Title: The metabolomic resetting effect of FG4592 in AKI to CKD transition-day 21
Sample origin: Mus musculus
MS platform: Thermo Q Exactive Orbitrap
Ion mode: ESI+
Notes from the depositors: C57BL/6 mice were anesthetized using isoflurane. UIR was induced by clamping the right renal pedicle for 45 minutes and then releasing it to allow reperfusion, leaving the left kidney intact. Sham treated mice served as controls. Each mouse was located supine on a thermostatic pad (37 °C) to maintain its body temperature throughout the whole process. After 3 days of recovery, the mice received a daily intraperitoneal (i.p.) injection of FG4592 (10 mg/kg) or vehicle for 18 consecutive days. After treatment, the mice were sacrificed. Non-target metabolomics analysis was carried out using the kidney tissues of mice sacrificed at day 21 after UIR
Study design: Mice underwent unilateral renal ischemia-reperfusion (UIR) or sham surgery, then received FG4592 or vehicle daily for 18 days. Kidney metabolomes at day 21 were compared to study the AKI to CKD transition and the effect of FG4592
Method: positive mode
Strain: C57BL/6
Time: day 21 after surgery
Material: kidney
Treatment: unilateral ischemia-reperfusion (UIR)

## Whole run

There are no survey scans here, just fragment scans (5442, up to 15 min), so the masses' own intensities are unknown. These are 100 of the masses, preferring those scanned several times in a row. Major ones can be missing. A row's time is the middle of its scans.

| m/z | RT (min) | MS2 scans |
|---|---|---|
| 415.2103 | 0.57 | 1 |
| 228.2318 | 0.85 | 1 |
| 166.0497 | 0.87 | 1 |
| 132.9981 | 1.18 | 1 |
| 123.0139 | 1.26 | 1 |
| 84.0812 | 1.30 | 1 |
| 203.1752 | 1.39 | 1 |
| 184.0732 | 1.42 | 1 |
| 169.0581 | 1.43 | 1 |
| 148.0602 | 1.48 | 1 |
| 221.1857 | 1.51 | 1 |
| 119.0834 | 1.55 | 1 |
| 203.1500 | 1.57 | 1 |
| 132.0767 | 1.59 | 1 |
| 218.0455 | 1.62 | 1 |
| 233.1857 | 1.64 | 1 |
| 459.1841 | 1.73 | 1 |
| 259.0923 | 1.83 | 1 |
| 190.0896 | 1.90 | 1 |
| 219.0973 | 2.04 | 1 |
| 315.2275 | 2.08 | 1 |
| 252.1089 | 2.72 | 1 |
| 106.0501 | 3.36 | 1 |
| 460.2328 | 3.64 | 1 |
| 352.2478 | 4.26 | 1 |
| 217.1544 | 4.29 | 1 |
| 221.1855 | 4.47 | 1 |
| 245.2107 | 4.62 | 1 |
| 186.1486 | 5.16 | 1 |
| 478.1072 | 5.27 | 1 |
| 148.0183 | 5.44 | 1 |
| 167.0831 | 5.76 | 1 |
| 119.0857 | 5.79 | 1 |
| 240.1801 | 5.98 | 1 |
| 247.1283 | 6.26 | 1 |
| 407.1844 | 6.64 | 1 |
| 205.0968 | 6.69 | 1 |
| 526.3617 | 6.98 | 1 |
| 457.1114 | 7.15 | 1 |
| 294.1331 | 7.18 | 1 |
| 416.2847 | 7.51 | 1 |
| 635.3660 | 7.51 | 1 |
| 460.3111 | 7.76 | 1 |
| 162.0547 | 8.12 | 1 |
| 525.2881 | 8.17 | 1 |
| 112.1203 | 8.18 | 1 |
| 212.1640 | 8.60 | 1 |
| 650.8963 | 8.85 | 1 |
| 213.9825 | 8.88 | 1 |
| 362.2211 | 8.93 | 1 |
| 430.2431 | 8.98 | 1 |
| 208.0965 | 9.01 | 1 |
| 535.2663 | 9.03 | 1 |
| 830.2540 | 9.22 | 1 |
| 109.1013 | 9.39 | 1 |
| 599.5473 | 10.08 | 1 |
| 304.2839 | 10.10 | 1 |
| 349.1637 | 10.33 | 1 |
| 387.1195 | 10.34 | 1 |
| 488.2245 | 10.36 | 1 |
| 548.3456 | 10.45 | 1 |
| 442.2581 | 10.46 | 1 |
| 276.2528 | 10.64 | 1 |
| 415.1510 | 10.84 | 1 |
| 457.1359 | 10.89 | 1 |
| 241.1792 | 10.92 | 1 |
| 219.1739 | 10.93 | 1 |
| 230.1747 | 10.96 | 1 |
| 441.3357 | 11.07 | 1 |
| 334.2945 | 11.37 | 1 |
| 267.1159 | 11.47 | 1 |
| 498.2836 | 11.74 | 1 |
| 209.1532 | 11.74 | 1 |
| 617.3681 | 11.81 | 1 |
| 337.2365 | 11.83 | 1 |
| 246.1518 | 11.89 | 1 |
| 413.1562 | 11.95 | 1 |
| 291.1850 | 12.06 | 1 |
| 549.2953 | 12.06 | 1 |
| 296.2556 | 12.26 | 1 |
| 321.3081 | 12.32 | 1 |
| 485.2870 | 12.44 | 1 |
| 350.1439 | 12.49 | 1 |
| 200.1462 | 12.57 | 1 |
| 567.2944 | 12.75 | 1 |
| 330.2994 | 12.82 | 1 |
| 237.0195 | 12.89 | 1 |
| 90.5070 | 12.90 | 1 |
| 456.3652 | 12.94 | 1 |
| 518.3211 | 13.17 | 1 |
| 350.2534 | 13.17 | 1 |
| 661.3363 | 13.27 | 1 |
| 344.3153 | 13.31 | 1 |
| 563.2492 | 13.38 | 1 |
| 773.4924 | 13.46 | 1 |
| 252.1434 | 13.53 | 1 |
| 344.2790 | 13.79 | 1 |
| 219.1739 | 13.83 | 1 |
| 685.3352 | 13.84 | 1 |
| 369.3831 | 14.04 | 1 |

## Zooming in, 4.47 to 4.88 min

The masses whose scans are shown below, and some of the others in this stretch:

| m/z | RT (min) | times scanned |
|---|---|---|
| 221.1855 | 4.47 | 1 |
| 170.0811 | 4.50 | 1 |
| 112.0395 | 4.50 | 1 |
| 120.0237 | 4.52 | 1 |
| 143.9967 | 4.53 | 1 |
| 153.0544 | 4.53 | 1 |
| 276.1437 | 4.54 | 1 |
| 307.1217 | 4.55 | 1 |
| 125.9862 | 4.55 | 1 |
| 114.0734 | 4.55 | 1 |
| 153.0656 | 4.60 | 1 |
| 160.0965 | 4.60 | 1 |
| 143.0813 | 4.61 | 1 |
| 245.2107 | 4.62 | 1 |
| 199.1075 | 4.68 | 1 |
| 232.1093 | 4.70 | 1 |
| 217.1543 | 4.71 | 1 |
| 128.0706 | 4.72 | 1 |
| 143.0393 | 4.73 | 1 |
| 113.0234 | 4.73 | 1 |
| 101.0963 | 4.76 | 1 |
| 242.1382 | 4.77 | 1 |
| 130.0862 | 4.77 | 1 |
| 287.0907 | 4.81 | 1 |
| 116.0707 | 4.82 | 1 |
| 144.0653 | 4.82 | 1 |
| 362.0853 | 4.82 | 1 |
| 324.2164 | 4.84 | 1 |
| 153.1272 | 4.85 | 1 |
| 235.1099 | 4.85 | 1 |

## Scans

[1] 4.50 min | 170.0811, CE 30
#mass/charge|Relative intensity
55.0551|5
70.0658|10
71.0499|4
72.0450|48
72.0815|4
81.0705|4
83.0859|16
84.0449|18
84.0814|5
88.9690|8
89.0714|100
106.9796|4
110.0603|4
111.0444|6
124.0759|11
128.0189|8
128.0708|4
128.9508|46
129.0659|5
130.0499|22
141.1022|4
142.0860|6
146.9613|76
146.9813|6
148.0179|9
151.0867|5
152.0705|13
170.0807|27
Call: Tentative composition C8H12NO3+. Another ion of the same compound would help confirm this. The spectrum may be mixed.

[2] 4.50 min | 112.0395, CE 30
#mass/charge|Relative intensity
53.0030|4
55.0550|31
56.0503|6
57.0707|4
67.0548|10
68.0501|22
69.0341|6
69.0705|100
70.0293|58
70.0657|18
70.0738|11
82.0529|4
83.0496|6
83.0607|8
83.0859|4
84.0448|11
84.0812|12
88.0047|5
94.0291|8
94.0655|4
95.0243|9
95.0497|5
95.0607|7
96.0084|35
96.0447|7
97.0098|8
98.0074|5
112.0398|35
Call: C5H6NO2+; most likely C5H5NO2 as [M+H]+. No structure assigned. The spectrum may be mixed.

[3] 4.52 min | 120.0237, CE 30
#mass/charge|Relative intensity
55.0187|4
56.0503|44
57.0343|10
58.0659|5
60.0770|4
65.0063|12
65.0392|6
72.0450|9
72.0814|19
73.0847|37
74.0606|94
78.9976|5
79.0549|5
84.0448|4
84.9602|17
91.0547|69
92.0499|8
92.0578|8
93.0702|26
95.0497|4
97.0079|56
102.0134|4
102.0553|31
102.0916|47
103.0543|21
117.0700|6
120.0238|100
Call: Small ions: 72.0450 C3H6NO+. No formula scored well. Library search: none. The spectrum may be mixed.

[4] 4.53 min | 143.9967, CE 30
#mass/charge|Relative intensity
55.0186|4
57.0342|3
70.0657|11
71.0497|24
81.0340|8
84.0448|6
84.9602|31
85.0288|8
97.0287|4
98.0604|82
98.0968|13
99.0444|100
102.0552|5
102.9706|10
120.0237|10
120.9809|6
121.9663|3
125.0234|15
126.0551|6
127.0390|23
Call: Small ions: 81.0340 C5H5O+. No formula scored well. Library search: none. The spectrum may be mixed.

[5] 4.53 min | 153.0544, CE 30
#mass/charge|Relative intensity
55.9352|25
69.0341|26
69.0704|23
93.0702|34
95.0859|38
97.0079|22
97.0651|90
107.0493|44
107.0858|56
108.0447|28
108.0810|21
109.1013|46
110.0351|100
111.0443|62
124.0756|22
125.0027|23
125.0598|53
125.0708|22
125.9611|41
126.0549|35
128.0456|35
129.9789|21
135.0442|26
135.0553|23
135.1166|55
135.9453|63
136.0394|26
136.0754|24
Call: C8H9O3+; most likely C8H8O3 as [M+H]+. No structure assigned. The spectrum may be mixed.

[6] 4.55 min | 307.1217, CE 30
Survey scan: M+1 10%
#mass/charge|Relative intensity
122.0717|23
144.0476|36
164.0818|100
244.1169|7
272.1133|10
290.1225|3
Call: C14H19N4O2S+; most likely C14H19N4O2S as [M]+. No structure assigned. This scan alone may not settle the call.
Structure candidates for C14H19N4O2S [M]+, most likely first:
CC(=O)Nc1nc(C)ncc1C[n+]1csc(CCO)c1C (in silico): 14%
other: 86%
Annotated peaks:
122.0717 = C6H8N3+
144.0476 = C6H10NOS+
164.0818 = C8H10N3O+

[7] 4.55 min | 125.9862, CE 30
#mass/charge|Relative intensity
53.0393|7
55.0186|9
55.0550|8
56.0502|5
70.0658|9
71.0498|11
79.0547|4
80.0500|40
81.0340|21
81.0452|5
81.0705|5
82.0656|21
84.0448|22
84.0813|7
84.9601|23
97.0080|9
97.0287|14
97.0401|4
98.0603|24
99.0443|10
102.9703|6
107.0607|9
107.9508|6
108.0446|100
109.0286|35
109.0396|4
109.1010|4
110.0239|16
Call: No formula scored well. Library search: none. The spectrum may be mixed.

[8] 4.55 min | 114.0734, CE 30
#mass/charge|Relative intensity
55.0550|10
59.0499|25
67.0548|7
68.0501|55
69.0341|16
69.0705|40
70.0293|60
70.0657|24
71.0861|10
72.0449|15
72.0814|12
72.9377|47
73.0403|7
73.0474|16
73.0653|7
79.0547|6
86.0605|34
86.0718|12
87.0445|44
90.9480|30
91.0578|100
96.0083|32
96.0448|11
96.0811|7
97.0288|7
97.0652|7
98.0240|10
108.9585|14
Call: No formula scored well. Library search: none. The spectrum may be mixed.

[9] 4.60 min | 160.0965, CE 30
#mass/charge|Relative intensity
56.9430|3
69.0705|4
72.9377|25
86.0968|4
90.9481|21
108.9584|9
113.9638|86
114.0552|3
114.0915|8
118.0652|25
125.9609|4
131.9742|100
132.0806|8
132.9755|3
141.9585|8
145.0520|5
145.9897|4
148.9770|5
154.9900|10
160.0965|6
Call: Tentative composition C7H14NO3+. Much of the strong signal is not assigned to this ion. The spectrum may be mixed.

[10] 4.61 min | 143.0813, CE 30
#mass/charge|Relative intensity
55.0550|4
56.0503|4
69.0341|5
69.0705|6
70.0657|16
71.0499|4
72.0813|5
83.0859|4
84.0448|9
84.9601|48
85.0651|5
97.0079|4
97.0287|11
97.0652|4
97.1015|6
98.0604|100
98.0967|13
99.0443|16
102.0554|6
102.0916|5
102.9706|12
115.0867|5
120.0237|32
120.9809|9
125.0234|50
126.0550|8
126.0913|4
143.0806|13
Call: C6H11N2O2+; most likely C6H10N2O2 as [M+H]+. No structure assigned. The spectrum may be mixed.

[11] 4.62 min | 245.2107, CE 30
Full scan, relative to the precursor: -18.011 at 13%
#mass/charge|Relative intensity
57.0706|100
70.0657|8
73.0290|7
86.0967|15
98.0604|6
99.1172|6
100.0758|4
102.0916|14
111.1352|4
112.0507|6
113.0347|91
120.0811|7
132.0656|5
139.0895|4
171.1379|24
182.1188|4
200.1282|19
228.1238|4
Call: Small ions: 171.1379 C10H19O2+, 99.1172 C7H15+, 73.0290 C3H5O2+. No formula scored well. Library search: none.

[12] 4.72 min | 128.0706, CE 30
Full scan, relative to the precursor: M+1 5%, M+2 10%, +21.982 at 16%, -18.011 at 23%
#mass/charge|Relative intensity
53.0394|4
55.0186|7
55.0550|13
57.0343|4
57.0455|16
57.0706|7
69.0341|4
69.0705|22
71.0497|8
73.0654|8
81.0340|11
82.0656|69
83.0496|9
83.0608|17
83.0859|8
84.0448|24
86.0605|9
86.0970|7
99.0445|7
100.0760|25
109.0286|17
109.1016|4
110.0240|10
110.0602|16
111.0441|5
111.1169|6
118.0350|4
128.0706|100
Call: Tentative composition C6H10NO2+.
Annotated peaks:
53.0394 = C4H5+ loss of C2H5NO2
55.0186 = C3H3O+ loss of C3H7NO
55.0550 = C4H7+ loss of C2H3NO2
57.0343 = C3H5O+ loss of C3H5NO
57.0706 = C4H9+ loss of C2HNO2
69.0341 = C4H5O+ loss of C2H5NO
69.0705 = C5H9+ loss of CHNO2
71.0497 = C4H7O+ loss of C2H3NO
73.0654 = C4H9O+ loss of C2HNO
81.0340 = C5H5O+ loss of CH5NO
82.0656 = C5H8N+ loss of CH2O2
83.0496 = C5H7O+ loss of CH3NO
84.0448 = C4H6NO+ loss of C2H4O
86.0605 = C4H8NO+ loss of C2H2O
99.0445 = C5H7O2+ loss of CH3N
100.0760 = C5H10NO+ loss of CO
110.0602 = C6H8NO+ loss of H2O
111.0441 = C6H7O2+ loss of NH3
128.0706 = C6H10NO2+ precursor

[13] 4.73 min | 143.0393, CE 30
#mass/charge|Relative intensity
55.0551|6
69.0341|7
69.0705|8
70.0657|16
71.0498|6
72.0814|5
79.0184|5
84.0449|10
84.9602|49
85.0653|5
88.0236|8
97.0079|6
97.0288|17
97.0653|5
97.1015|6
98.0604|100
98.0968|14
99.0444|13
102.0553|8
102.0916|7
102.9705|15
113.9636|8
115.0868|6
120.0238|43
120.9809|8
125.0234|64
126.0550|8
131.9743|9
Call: Small ions: 98.0604 C5H8NO+, 84.0449 C4H6NO+, 71.0498 C4H7O+, 70.0657 C4H8N+, 69.0705 C5H9+, 69.0341 C4H5O+. Often a marker: 70.0657 (proline immonium); isomers are possible. No formula scored well. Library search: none. The spectrum may be mixed.

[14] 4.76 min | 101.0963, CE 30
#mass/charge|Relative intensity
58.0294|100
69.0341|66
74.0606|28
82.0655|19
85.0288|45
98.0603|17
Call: No formula scored well. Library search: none. The spectrum may be mixed.

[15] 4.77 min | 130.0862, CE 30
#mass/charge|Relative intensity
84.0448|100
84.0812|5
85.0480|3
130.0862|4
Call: The ion is C6H12NO2+.
Annotated peaks:
84.0448 = C4H6NO+ loss of C2H6O
84.0812 = C5H10N+ loss of CH2O2
130.0862 = C6H12NO2+ precursor

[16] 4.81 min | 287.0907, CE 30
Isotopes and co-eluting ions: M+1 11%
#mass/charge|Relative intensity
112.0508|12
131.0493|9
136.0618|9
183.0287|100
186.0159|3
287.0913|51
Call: C16H15O5+; most likely C16H14O5 as [M+H]+. No structure assigned.
Annotated peaks:
131.0493 = C9H7O+
183.0287 = C8H7O5+
287.0913 = C16H15O5+ precursor

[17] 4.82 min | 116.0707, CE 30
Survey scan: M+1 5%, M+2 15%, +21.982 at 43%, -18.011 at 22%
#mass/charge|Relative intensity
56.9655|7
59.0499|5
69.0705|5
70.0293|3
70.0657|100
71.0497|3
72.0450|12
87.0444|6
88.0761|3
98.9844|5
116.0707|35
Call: [M+H]+ of C5H9NO2, probably Proline, O=C(O)C1CCCN1. Class: Carboxylic acids and derivatives.
Structure candidates for C5H9NO2 [M+H]+, most likely first:
Proline, O=C(O)C1CCCN1: 81%
other: 19%
Annotated peaks:
59.0499 = C3H7O+ loss of C2H3NO
70.0657 = C4H8N+ pyrrolinium (proline/pyrrolidine immonium)
72.0450 = C3H6NO+ loss of C2H4O
87.0444 = C4H7O2+ loss of CH3N
116.0707 = C5H10NO2+ precursor

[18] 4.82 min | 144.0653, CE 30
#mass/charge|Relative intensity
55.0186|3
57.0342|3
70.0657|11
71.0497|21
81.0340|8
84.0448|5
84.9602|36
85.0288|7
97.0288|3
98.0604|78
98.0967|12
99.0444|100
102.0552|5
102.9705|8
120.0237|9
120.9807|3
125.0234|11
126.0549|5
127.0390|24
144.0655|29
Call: The ion is C6H10NO3+. May be an in-source fragment.
Annotated peaks:
70.0657 = C4H8N+ loss of C2H2O3
71.0497 = C4H7O+ loss of C2H3NO2
81.0340 = C5H5O+ loss of CH5NO2
84.0448 = C4H6NO+ loss of C2H4O2
85.0288 = C4H5O2+ loss of C2H5NO
98.0604 = C5H8NO+ loss of CH2O2
99.0444 = C5H7O2+ loss of CH3NO
102.0552 = C4H8NO2+ loss of C2H2O
126.0549 = C6H8NO2+ loss of H2O
127.0390 = C6H7O3+ loss of NH3
144.0655 = C6H10NO3+ precursor

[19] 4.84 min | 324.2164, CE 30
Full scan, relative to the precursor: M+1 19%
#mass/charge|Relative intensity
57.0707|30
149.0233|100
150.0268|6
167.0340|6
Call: C18H30NO4+; most likely C18H26O4 as [M+NH4]+. No structure assigned. Class: Benzene and substituted derivatives.
Annotated peaks:
57.0707 = C4H9+
149.0233 = C8H5O3+
167.0340 = C8H7O4+

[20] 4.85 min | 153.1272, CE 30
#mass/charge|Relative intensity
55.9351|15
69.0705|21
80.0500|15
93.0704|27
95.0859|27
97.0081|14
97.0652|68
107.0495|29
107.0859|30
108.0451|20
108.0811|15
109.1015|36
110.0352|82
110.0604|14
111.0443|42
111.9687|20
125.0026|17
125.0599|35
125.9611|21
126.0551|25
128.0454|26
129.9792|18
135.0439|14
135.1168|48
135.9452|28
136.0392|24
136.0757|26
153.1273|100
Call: The ion is C10H17O+. The spectrum may be mixed.

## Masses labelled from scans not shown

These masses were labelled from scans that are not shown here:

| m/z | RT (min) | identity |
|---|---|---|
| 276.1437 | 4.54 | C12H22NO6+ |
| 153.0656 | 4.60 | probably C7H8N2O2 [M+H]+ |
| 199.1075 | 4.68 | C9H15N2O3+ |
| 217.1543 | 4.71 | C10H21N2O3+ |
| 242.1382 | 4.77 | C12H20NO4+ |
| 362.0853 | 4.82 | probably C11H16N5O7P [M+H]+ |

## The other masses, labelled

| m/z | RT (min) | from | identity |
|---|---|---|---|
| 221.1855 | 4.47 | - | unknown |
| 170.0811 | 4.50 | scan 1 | tentatively C8H12NO3+ (the spectrum may be mixed) |
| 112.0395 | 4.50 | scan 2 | probably C5H5NO2 [M+H]+ (the spectrum may be mixed) |
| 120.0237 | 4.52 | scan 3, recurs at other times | unknown (perhaps background, or a peak's tail) |
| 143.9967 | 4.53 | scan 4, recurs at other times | unknown (perhaps background, or a peak's tail) |
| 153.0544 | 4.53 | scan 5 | probably C8H8O3 [M+H]+ (the spectrum may be mixed) |
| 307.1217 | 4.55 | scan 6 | probably C14H19N4O2S [M]+ |
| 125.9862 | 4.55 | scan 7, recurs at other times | unknown (perhaps background, or a peak's tail) |
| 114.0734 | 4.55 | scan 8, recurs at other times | unknown (perhaps background, or a peak's tail) |
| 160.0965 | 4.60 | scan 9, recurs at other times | tentatively C7H14NO3+ (the spectrum may be mixed) (perhaps background, or a peak's tail) |
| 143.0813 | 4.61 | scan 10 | probably C6H10N2O2 [M+H]+ (the spectrum may be mixed) |
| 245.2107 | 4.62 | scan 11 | unknown |
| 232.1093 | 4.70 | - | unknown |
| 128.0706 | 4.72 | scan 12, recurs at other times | tentatively C6H10NO2+ (perhaps background, or a peak's tail) |
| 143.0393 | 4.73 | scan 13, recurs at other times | unknown (perhaps background, or a peak's tail) |
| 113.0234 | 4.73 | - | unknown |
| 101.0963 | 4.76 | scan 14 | unknown |
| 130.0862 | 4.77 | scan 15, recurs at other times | C6H12NO2+ (perhaps background, or a peak's tail) |
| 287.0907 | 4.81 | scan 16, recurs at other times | probably C16H14O5 [M+H]+ (perhaps background, or a peak's tail) |
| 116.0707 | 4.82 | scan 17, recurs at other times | likely Proline, C5H9NO2 [M+H]+ (perhaps background, or a peak's tail) |
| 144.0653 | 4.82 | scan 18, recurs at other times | C6H10NO3+ (perhaps background, or a peak's tail) |
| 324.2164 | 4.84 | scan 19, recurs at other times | probably C18H26O4 [M+NH4]+ (perhaps background, or a peak's tail) |
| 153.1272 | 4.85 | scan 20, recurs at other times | probably C10H17O+ (the spectrum may be mixed) (perhaps background, or a peak's tail) |
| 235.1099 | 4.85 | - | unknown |